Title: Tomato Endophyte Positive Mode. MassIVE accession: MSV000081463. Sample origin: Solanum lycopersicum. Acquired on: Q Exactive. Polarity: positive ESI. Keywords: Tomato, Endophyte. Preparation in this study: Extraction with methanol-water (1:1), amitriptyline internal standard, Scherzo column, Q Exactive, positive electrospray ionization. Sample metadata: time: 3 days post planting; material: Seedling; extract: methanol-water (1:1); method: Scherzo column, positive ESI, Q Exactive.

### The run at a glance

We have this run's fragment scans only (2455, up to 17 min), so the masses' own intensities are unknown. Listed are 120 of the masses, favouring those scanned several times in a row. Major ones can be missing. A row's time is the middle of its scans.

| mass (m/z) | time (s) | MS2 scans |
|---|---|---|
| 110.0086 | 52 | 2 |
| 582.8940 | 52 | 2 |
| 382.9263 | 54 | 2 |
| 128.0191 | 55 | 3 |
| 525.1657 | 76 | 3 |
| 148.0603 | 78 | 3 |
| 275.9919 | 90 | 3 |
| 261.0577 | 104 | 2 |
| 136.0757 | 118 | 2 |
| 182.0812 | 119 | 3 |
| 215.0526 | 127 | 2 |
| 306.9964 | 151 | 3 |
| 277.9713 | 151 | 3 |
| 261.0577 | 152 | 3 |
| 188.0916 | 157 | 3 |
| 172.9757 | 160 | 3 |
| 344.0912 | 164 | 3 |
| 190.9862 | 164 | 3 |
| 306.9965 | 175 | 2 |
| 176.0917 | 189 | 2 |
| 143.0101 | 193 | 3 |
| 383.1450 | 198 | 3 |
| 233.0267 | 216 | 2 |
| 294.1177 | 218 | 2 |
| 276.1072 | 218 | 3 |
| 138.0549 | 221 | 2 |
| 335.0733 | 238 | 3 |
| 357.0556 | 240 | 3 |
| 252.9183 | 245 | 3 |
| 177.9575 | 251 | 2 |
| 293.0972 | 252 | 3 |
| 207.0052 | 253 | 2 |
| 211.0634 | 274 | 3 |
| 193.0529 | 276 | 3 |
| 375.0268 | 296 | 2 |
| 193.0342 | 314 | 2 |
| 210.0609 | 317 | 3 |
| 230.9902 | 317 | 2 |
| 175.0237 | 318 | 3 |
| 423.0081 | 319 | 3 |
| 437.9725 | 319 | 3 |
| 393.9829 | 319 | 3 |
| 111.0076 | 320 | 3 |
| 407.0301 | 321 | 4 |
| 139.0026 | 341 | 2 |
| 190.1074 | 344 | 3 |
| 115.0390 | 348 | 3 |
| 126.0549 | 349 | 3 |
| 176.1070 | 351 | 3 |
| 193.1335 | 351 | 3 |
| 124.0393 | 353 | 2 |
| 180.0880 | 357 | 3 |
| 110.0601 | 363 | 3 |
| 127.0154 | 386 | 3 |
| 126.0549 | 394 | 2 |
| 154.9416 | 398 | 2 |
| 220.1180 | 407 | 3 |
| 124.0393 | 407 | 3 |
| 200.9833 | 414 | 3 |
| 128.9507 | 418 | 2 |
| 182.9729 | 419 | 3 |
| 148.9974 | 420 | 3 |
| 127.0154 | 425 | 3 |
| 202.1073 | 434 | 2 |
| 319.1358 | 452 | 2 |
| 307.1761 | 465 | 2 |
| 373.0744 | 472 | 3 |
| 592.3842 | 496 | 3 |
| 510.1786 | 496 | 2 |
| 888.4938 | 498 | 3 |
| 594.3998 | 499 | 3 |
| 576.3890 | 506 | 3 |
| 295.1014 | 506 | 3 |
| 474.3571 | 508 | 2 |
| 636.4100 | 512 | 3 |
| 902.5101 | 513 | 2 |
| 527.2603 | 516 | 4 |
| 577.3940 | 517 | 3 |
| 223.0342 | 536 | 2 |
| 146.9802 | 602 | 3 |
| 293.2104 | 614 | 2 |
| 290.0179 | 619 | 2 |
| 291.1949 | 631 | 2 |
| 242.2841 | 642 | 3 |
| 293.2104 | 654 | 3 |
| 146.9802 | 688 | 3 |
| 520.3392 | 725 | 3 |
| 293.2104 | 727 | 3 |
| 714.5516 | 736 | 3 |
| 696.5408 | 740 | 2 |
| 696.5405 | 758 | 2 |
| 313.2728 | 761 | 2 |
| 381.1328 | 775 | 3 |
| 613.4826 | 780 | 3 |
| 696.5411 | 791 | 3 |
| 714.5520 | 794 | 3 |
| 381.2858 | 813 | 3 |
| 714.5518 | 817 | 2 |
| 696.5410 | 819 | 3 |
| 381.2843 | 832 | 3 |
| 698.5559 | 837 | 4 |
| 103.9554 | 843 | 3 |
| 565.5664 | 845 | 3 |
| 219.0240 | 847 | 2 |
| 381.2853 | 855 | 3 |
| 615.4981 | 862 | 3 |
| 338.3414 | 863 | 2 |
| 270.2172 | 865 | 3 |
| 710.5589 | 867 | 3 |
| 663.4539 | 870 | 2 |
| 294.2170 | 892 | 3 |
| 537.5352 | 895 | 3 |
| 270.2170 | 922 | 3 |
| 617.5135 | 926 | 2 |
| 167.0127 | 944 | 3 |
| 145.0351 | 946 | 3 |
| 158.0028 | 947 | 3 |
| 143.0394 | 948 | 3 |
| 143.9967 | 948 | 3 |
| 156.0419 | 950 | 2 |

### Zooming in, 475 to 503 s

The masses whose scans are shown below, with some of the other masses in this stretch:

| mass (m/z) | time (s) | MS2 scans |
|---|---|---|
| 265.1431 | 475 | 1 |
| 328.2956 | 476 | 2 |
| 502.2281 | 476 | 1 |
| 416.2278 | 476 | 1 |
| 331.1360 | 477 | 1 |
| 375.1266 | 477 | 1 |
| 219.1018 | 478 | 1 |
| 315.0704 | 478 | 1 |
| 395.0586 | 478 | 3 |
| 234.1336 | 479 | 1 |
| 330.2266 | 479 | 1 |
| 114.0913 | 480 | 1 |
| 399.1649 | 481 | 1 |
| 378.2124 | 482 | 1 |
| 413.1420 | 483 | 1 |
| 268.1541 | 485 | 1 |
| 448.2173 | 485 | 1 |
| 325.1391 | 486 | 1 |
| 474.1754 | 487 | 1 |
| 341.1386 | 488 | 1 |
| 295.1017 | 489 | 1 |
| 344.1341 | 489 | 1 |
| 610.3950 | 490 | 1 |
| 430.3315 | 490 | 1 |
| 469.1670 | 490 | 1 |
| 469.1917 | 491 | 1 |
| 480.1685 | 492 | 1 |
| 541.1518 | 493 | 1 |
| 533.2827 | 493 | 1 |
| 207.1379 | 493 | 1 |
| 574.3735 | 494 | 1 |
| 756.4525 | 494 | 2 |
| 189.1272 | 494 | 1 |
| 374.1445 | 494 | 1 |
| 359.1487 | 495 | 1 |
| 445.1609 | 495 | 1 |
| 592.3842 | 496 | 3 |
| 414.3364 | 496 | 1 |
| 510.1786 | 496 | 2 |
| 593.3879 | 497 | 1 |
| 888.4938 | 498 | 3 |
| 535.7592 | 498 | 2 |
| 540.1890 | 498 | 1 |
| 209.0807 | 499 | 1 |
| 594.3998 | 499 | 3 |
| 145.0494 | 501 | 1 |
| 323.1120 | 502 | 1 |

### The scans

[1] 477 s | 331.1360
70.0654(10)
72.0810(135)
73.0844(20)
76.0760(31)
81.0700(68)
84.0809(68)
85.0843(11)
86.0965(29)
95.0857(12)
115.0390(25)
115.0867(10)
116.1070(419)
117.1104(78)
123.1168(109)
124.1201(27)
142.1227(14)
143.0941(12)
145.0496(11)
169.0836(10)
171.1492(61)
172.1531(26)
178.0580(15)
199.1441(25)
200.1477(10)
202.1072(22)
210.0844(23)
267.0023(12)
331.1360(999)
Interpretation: Small ions: 123.1168 C9H15+, 116.1070 C6H14NO+, 115.0390 C5H7O3+, 86.0965 C5H12N+, 84.0809 C5H10N+, 81.0700 C6H9+, 76.0760 C3H10NO+, 72.0810 C4H10N+. Possible markers: 84.0809 (lysine or pipecolate immonium). No formula scored well. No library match.

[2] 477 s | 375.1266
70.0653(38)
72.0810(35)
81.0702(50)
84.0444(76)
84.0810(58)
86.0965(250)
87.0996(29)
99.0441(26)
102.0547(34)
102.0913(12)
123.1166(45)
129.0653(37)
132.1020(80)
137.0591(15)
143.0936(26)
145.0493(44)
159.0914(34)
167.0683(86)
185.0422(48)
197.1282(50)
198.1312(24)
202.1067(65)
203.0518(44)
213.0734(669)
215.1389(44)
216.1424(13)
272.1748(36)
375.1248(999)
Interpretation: Mass differences fit C6H10O5 to 213.0734. Small ions: 159.0914 C10H11N2+, 132.1020 C6H14NO2+, 129.0653 C5H9N2O2+, 123.1166 C9H15+, 102.0547 C4H8NO2+, 86.0965 C5H12N+, 84.0810 C5H10N+, 84.0444 C4H6NO+, 81.0702 C6H9+, 72.0810 C4H10N+, 70.0653 C4H8N+. Possible markers: 86.0965 (leucine or isoleucine immonium). No formula scored well. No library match.

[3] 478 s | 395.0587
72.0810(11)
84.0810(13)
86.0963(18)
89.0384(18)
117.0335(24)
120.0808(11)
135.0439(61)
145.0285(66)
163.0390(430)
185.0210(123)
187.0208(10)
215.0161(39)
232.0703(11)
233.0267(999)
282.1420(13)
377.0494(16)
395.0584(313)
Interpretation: Tentatively 2-O-caffeoylglucaric acid, O=C(C=Cc1ccc(O)c(O)c1)OC(C(=O)O)C(O)C(O)C(O)C(=O)O (C15H16O11, [M+Na]+). Likely class: Organooxygen compounds.
Assigned peaks: 135.0439 C8H7O2+; 145.0285 C9H5O2+; 163.0390 C9H7O3+; 185.0210 C9H6NaO3+; 233.0267 C6H10NaO8+; 395.0584 precursor
Candidates for C15H16O11 [M+Na]+, with the chance of each: 2-O-caffeoylglucaric acid, O=C(C=Cc1ccc(O)c(O)c1)OC(C(=O)O)C(O)C(O)C(O)C(=O)O 60%; O=C(C=Cc1ccc(O)c(O)c1)OC(=O)C(O)C(O)C(O)C(O)C(=O)O 4%; not listed 36%

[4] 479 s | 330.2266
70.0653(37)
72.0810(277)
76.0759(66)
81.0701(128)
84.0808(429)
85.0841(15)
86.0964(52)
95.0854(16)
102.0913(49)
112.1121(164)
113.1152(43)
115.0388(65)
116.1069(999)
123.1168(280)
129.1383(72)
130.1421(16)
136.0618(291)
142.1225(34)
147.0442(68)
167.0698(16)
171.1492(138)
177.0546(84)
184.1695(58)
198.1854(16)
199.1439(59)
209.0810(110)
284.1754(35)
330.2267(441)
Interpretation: C17H32NO5+; most likely C17H31NO5 as [M+H]+. No structure assigned. Likely class: Fatty Acyls. This scan alone may not settle the call.
Assigned peaks: 72.0810 C4H10N+; 76.0759 C3H10NO+; 81.0701 C6H9+; 84.0808 C5H10N+; 86.0964 C5H12N+; 102.0913 C5H12NO+; 112.1121 C7H14N+; 115.0388 C5H7O3+; 116.1069 C6H14NO+; 123.1168 C9H15+; 147.0442 C9H7O2+; 177.0546 C10H9O3+; 184.1695 C11H22NO+; 330.2267 precursor
Candidates for C17H31NO5 [M+H]+, with the chance of each: COCCN1C(C)(C)CC(OC(=O)CCCC(=O)O)CC1(C)C (in silico) 7%; COCCN1C(C)(C)CC(OC(=O)CCC(=O)OC)CC1(C)C (in silico) 5%; not listed 88%

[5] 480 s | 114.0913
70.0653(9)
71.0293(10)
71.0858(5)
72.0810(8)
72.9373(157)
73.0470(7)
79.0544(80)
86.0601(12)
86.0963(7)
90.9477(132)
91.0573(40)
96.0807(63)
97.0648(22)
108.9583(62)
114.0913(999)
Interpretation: Ion formula probably C6H12NO+.

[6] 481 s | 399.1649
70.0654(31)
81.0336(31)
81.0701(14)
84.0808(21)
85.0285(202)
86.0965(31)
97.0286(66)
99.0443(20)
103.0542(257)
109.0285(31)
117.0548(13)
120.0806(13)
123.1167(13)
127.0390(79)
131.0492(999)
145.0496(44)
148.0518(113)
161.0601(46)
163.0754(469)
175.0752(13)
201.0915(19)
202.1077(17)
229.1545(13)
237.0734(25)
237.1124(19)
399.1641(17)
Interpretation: Tentatively COc1cc(C=CCO)ccc1OC(CO)COC1OC(CO)C(O)C(O)C1O or a related isomer (C19H28O10, [M+H-H2O]+).
Assigned peaks: 85.0285 C4H5O2+; 97.0286 C5H5O2+; 103.0542 C8H7+; 127.0390 C6H7O3+; 131.0492 C9H7O+; 145.0496 C6H9O4+; 148.0518 C9H8O2+•; 161.0601 C10H9O2+; 163.0754 C10H11O2+; 399.1641 precursor
Candidates for C19H28O10 [M+H-H2O]+, with the chance of each: COc1cc(C=CCO)ccc1OC(CO)COC1OC(CO)C(O)C(O)C1O 14%; COc1cc(C=CCOC(CO)COC2OC(CO)C(O)C(O)C2O)ccc1O 4%; not listed 82%

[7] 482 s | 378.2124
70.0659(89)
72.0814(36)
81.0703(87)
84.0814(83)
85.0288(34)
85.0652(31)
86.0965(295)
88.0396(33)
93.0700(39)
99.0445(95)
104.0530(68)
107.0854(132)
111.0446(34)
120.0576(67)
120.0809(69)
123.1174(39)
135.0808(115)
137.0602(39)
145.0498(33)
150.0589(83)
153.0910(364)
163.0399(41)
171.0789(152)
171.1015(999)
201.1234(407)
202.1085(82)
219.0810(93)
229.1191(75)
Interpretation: Ion formula probably C17H32NO8+. This spectrum alone may not be enough to confirm it.
Assigned peaks: 81.0703 C6H9+; 99.0445 C5H7O2+; 107.0854 C8H11+; 135.0808 C9H11O+; 153.0910 C9H13O2+; 171.1015 C9H15O3+

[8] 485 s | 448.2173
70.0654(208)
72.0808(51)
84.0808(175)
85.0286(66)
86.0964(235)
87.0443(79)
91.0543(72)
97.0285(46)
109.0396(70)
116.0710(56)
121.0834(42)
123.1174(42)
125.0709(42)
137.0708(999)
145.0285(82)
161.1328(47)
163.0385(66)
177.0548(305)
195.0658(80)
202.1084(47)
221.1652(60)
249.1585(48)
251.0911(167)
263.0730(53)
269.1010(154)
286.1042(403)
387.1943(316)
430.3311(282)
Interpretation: Small ions: 137.0708 C7H9N2O+, 116.0710 C5H10NO2+, 109.0396 C5H5N2O+, 91.0543 C7H7+, 87.0443 C4H7O2+, 86.0964 C5H12N+, 85.0286 C4H5O2+, 84.0808 C5H10N+, 72.0808 C4H10N+, 70.0654 C4H8N+. Possible markers: 86.0964 (leucine or isoleucine immonium), 84.0808 (lysine or pipecolate immonium), 70.0654 (proline immonium). No formula scored well. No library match.

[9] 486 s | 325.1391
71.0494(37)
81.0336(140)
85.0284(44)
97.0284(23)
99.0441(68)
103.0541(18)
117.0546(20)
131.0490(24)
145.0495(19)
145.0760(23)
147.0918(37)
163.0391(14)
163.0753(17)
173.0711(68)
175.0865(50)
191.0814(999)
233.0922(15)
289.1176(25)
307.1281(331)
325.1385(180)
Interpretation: Likely Quinoxalinedione + 2Methyl +, Cc1cc2[nH]c(=O)c(=O)n(CC(O)C(O)C(O)CO)c2cc1C (C15H20N2O6, [M+H]+). Likely class: Diazanaphthalenes.
Assigned peaks: 81.0336 C5H5O+; 85.0284 C4H5O2+; 99.0441 C5H7O2+; 173.0711 C10H9N2O+; 175.0865 C10H11N2O+; 191.0814 C10H11N2O2+; 307.1281 C15H19N2O5+; 325.1385 precursor
Candidates for C15H20N2O6 [M+H]+, with the chance of each: Quinoxalinedione + 2Methyl +, Cc1cc2[nH]c(=O)c(=O)n(CC(O)C(O)C(O)CO)c2cc1C 83%; not listed 17%

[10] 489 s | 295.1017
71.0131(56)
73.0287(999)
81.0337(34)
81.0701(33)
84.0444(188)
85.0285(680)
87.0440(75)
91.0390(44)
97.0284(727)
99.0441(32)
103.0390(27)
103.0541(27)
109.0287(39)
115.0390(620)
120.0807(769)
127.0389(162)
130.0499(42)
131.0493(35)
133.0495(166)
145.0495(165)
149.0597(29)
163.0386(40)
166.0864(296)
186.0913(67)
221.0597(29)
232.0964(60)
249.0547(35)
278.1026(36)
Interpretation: Mass differences fit C6H10O5 to 133.0495, C6H12O6 to 115.0390. Small ions: 145.0495 C6H9O4+, 133.0495 C5H9O4+, 127.0389 C6H7O3+, 115.0390 C5H7O3+, 97.0284 C5H5O2+, 87.0440 C4H7O2+, 85.0285 C4H5O2+, 84.0444 C4H6NO+, 73.0287 C3H5O2+, 71.0131 C3H3O2+. Possible markers: 84.0444 (glutamate or glutamine fragment). No formula scored well. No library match.

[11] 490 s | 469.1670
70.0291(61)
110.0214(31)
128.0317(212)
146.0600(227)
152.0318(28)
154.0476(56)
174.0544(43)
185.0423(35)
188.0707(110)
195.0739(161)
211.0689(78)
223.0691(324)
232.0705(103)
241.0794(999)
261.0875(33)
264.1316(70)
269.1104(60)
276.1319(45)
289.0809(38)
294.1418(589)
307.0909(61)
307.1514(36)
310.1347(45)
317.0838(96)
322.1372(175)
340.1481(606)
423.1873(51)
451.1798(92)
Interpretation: Ion formula C20H30NaO11+; adduct and structure open.

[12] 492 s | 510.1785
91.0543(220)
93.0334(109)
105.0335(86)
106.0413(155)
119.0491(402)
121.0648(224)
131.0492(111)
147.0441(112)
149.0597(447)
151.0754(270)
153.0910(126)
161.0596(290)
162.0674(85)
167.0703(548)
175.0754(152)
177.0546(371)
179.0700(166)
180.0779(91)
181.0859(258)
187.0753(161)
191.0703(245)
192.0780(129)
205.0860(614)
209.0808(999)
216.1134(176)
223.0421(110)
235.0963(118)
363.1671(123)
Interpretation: C24H32NO9S+; most likely C24H31NO9S as [M+H]+. No structure assigned.
Assigned peaks: 91.0543 C7H7+; 93.0334 C6H5O+; 105.0335 C7H5O+; 106.0413 C7H6O+•; 119.0491 C8H7O+; 121.0648 C8H9O+; 131.0492 C9H7O+; 147.0441 C9H7O2+; 149.0597 C9H9O2+; 151.0754 C9H11O2+; 153.0910 C9H13O2+; 161.0596 C10H9O2+; 167.0703 C9H11O3+; 175.0754 C11H11O2+; 177.0546 C10H9O3+; 179.0700 C10H11O3+; 181.0859 C10H13O3+; 187.0753 C12H11O2+; 191.0703 C11H11O3+; 192.0780 C11H12O3+•; 205.0860 C12H13O3+; 209.0808 C11H13O4+; 223.0421 C11H11O3S+; 235.0963 C13H15O4+; 363.1671 C19H25NO6+•
Candidates for C24H31NO9S [M+H]+, with the chance of each: COc1cc(C=CCO)ccc1OC(CO)C(SCC(N)C(=O)O)c1cc(OC)c(O)c(OC)c1 (in silico) 11%; COc1cc(C(SCC(N)C(=O)O)C(CO)Oc2c(OC)cc(C=CCO)cc2OC)ccc1O (in silico) 4%; not listed 85%

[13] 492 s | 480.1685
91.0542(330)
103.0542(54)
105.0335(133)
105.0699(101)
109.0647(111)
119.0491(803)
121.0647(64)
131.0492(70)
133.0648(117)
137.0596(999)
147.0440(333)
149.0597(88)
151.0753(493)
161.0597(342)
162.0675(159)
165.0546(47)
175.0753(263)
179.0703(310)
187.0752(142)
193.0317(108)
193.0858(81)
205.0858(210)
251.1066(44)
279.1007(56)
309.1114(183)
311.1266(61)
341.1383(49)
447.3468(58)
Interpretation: Ion formula probably C23H30NO8S+.
Assigned peaks: 91.0542 C7H7+; 103.0542 C8H7+; 105.0335 C7H5O+; 105.0699 C8H9+; 109.0647 C7H9O+; 119.0491 C8H7O+; 121.0647 C8H9O+; 131.0492 C9H7O+; 133.0648 C9H9O+; 137.0596 C8H9O2+; 147.0440 C9H7O2+; 149.0597 C9H9O2+; 151.0753 C9H11O2+; 161.0597 C10H9O2+; 162.0675 C10H10O2+•; 165.0546 C9H9O3+; 175.0753 C11H11O2+; 179.0703 C10H11O3+; 187.0752 C12H11O2+; 193.0317 C10H9O2S+; 193.0858 C11H13O3+; 205.0858 C12H13O3+; 251.1066 C17H15O2+; 279.1007 C18H15O3+; 309.1114 C19H17O4+; 311.1266 C19H19O4+; 341.1383 C20H21O5+

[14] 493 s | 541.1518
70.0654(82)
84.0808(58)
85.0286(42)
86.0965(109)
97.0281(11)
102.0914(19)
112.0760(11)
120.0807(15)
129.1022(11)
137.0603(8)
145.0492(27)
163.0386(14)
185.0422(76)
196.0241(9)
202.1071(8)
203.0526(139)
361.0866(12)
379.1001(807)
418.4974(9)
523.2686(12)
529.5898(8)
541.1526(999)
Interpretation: Mass differences fit C6H10O5 to 379.1001. Small ions: 86.0965 C5H12N+, 85.0286 C4H5O2+, 84.0808 C5H10N+, 70.0654 C4H8N+. Candidate ion formulas, none certain: C20H33N2O11S2+ 0.21. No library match.

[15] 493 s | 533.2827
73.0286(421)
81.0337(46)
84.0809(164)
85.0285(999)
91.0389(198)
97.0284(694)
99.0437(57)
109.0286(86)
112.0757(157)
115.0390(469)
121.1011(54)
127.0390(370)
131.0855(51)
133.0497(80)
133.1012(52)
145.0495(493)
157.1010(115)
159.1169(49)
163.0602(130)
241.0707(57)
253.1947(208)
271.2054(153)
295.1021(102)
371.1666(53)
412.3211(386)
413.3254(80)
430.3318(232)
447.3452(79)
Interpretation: Small ions: 163.0602 C6H11O5+, 157.1010 C12H13+, 145.0495 C6H9O4+, 133.1012 C10H13+, 133.0497 C5H9O4+, 131.0855 C10H11+, 127.0390 C6H7O3+, 121.1011 C9H13+, 115.0390 C5H7O3+, 112.0757 C6H10NO+, 109.0286 C6H5O2+, 99.0437 C5H7O2+, 97.0284 C5H5O2+, 91.0389 C3H7O3+, 85.0285 C4H5O2+, 84.0809 C5H10N+, 73.0286 C3H5O2+. Possible markers: 84.0809 (lysine or pipecolate immonium). Candidate ion formulas, none certain: C26H42N2NaO8+ 0.25. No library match.

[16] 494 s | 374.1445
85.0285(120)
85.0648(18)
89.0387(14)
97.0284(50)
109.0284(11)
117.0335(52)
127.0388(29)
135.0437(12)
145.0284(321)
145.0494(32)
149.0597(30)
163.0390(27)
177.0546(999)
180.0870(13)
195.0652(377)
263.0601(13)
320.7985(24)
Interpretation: Tentatively COc1cc(C=CC(=O)O)ccc1OC1OC(CO)C(O)C(O)C1O or a related isomer (C16H20O9, [M+NH4]+). Likely class: Organooxygen compounds.
Assigned peaks: 85.0285 C4H5O2+; 97.0284 C5H5O2+; 117.0335 C8H5O+; 145.0284 C9H5O2+; 177.0546 C10H9O3+; 195.0652 C10H11O4+

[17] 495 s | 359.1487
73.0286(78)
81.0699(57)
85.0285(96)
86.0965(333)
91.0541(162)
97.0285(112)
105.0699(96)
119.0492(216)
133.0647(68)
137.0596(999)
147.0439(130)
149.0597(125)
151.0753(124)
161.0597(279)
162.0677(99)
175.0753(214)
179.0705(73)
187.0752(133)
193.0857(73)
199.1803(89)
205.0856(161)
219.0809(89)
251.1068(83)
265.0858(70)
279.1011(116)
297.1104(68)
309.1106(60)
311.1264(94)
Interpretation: Small ions: 105.0699 C8H9+, 97.0285 C5H5O2+, 91.0541 C7H7+, 86.0965 C5H12N+, 85.0285 C4H5O2+, 81.0699 C6H9+, 73.0286 C3H5O2+. Possible markers: 91.0541 (benzyl or tropylium), 86.0965 (leucine or isoleucine immonium). No formula scored well. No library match.

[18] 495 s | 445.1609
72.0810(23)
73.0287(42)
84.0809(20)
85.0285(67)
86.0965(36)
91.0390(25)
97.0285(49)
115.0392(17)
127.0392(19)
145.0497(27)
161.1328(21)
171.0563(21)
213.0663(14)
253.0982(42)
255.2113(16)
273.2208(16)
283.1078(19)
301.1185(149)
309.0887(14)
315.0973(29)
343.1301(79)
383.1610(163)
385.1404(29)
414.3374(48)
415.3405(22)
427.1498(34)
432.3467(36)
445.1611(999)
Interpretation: C17H30N2NaO8S+; most likely C17H30N2O8S as [M+Na]+. No structure assigned.
Assigned peaks: 72.0810 C4H10N+; 73.0287 C3H5O2+; 84.0809 C5H10N+; 85.0285 C4H5O2+; 86.0965 C5H12N+; 91.0390 C3H7O3+; 97.0285 C5H5O2+; 115.0392 C5H7O3+; 127.0392 C6H7O3+; 145.0497 C6H9O4+; 161.1328 C12H17+; 171.0563 C5H12N2NaOS+; 253.0982 C10H18N2NaO2S+; 283.1078 C11H20N2NaO3S+; 309.0887 C12H18N2NaO4S+; 315.0973 C11H20N2NaO5S+; 343.1301 C13H24N2NaO5S+; 383.1610 C16H28N2NaO5S+; 385.1404 C15H26N2NaO6S+; 427.1498 C17H28N2NaO7S+; 445.1611 precursor
Candidates for C17H30N2O8S [M+Na]+, with the chance of each: CC(O)(CC(=O)O)CC(=O)SCCNC(=O)CCNC(=O)C(O)C(C)(C)CO (in silico) 10%; not listed 90%

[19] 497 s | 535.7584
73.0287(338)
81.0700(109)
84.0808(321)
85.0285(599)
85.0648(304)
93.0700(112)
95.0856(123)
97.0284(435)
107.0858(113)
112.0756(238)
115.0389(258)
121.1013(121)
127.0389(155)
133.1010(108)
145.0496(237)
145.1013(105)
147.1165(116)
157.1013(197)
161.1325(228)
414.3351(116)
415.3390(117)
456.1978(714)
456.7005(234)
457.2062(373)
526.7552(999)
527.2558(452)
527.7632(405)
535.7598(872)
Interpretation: Small ions: 161.1325 C12H17+, 157.1013 C12H13+, 147.1165 C11H15+, 145.1013 C11H13+, 145.0496 C6H9O4+, 133.1010 C10H13+, 127.0389 C6H7O3+, 121.1013 C9H13+, 115.0389 C5H7O3+, 112.0756 C6H10NO+, 107.0858 C8H11+, 97.0284 C5H5O2+, 95.0856 C7H11+, 93.0700 C7H9+, 85.0648 C5H9O+, 85.0285 C4H5O2+, 84.0808 C5H10N+, 81.0700 C6H9+, 73.0287 C3H5O2+. Possible markers: 84.0808 (lysine or pipecolate immonium). No formula scored well. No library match.

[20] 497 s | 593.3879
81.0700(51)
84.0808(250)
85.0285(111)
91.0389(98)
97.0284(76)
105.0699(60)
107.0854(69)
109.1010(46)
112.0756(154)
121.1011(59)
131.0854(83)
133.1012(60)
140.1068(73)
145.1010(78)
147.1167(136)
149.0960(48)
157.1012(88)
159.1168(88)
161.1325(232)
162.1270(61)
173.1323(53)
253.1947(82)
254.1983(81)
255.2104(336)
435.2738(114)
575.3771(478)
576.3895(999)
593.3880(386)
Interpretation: Ion formula probably C33H54NO8+. What was isolated is the M+1 isotope of that ion.

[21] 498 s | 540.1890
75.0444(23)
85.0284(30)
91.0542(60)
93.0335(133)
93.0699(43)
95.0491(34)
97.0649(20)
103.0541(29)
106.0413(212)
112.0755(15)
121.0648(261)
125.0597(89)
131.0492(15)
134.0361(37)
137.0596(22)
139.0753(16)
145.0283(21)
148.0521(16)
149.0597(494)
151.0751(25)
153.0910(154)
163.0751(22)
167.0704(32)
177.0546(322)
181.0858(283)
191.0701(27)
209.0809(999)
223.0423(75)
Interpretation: Small ions: 125.0597 C7H9O2+, 121.0648 C8H9O+, 93.0335 C6H5O+, 91.0542 C7H7+. Candidate ion formulas, none certain: C25H34NO10S+ 0.39; C19H35NNaO15+ 0.16. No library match.

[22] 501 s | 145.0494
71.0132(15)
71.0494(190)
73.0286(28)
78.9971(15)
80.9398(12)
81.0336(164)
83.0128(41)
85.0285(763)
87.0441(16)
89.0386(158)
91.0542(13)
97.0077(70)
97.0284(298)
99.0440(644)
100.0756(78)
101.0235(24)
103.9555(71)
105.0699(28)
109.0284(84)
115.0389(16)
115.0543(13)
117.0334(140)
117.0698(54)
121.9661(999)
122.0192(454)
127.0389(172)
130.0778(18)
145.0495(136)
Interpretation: Ion formula C6H9O4+; adduct and structure open. May be an in-source fragment.
Assigned peaks: 71.0494 C4H7O+; 81.0336 C5H5O+; 83.0128 C4H3O2+; 85.0285 C4H5O2+; 97.0284 C5H5O2+; 99.0440 C5H7O2+; 109.0284 C6H5O2+; 127.0389 C6H7O3+; 145.0495 precursor

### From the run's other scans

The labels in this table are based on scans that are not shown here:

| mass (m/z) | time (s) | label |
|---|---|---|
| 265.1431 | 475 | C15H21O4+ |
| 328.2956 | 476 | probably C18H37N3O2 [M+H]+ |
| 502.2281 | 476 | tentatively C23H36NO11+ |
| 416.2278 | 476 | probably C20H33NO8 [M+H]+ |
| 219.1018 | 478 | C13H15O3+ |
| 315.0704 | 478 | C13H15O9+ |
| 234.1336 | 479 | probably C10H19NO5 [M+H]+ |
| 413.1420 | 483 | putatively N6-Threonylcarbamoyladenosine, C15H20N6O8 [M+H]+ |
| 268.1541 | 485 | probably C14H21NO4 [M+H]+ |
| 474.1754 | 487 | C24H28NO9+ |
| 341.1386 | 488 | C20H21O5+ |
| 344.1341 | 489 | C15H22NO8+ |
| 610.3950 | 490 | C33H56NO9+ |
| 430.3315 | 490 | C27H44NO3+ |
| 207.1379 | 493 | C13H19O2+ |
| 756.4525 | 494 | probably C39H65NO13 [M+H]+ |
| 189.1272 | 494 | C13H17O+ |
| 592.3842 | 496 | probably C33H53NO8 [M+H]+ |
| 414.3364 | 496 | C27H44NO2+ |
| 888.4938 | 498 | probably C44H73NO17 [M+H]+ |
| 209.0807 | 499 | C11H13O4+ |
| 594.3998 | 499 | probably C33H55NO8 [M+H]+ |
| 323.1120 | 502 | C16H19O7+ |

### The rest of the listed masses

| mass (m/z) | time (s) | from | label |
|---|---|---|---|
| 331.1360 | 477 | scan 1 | not assigned |
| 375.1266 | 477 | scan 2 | not assigned |
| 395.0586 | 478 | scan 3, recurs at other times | tentatively 2-O-caffeoylglucaric acid, C15H16O11 [M+Na]+ (perhaps background, or a peak's tail) |
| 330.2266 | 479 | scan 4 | probably C17H31NO5 [M+H]+ |
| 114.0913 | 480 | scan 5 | tentatively C6H12NO+ |
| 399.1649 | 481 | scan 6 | tentatively COc1cc(C=CCO)ccc1OC(CO)COC1OC(CO)C(O)C(O)C1O or an isomer, C19H28O10 [M+H-H2O]+ |
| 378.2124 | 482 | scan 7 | tentatively C17H32NO8+ |
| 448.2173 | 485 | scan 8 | not assigned |
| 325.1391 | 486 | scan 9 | likely Quinoxalinedione + 2Methyl +, C15H20N2O6 [M+H]+ |
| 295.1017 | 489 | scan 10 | not assigned |
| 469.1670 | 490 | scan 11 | probably C20H30NaO11+ |
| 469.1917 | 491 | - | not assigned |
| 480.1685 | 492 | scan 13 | tentatively C23H30NO8S+ |
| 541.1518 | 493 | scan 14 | not assigned |
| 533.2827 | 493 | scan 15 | not assigned |
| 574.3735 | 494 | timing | probably [M+H-H2O]+ of the molecule that gives 592.3842 (C33H53NO8) |
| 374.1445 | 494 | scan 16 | tentatively COc1cc(C=CC(=O)O)ccc1OC1OC(CO)C(O)C(O)C1O or an isomer, C16H20O9 [M+NH4]+ |
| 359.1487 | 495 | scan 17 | not assigned |
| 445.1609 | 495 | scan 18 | probably C17H30N2O8S [M+Na]+ |
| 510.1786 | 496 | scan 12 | probably C24H31NO9S [M+H]+ |
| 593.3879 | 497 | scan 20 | perhaps an isotope peak of C33H54NO8+ |
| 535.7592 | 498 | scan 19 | not assigned |
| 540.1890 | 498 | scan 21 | not assigned |
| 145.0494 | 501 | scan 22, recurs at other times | C6H9O4+ (perhaps background, or a peak's tail) |

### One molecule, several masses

- At 496 s, 2 masses probably come from one molecule, C33H53NO8: 592.3842 [M+H]+ and 574.3735 [M+H-H2O]+.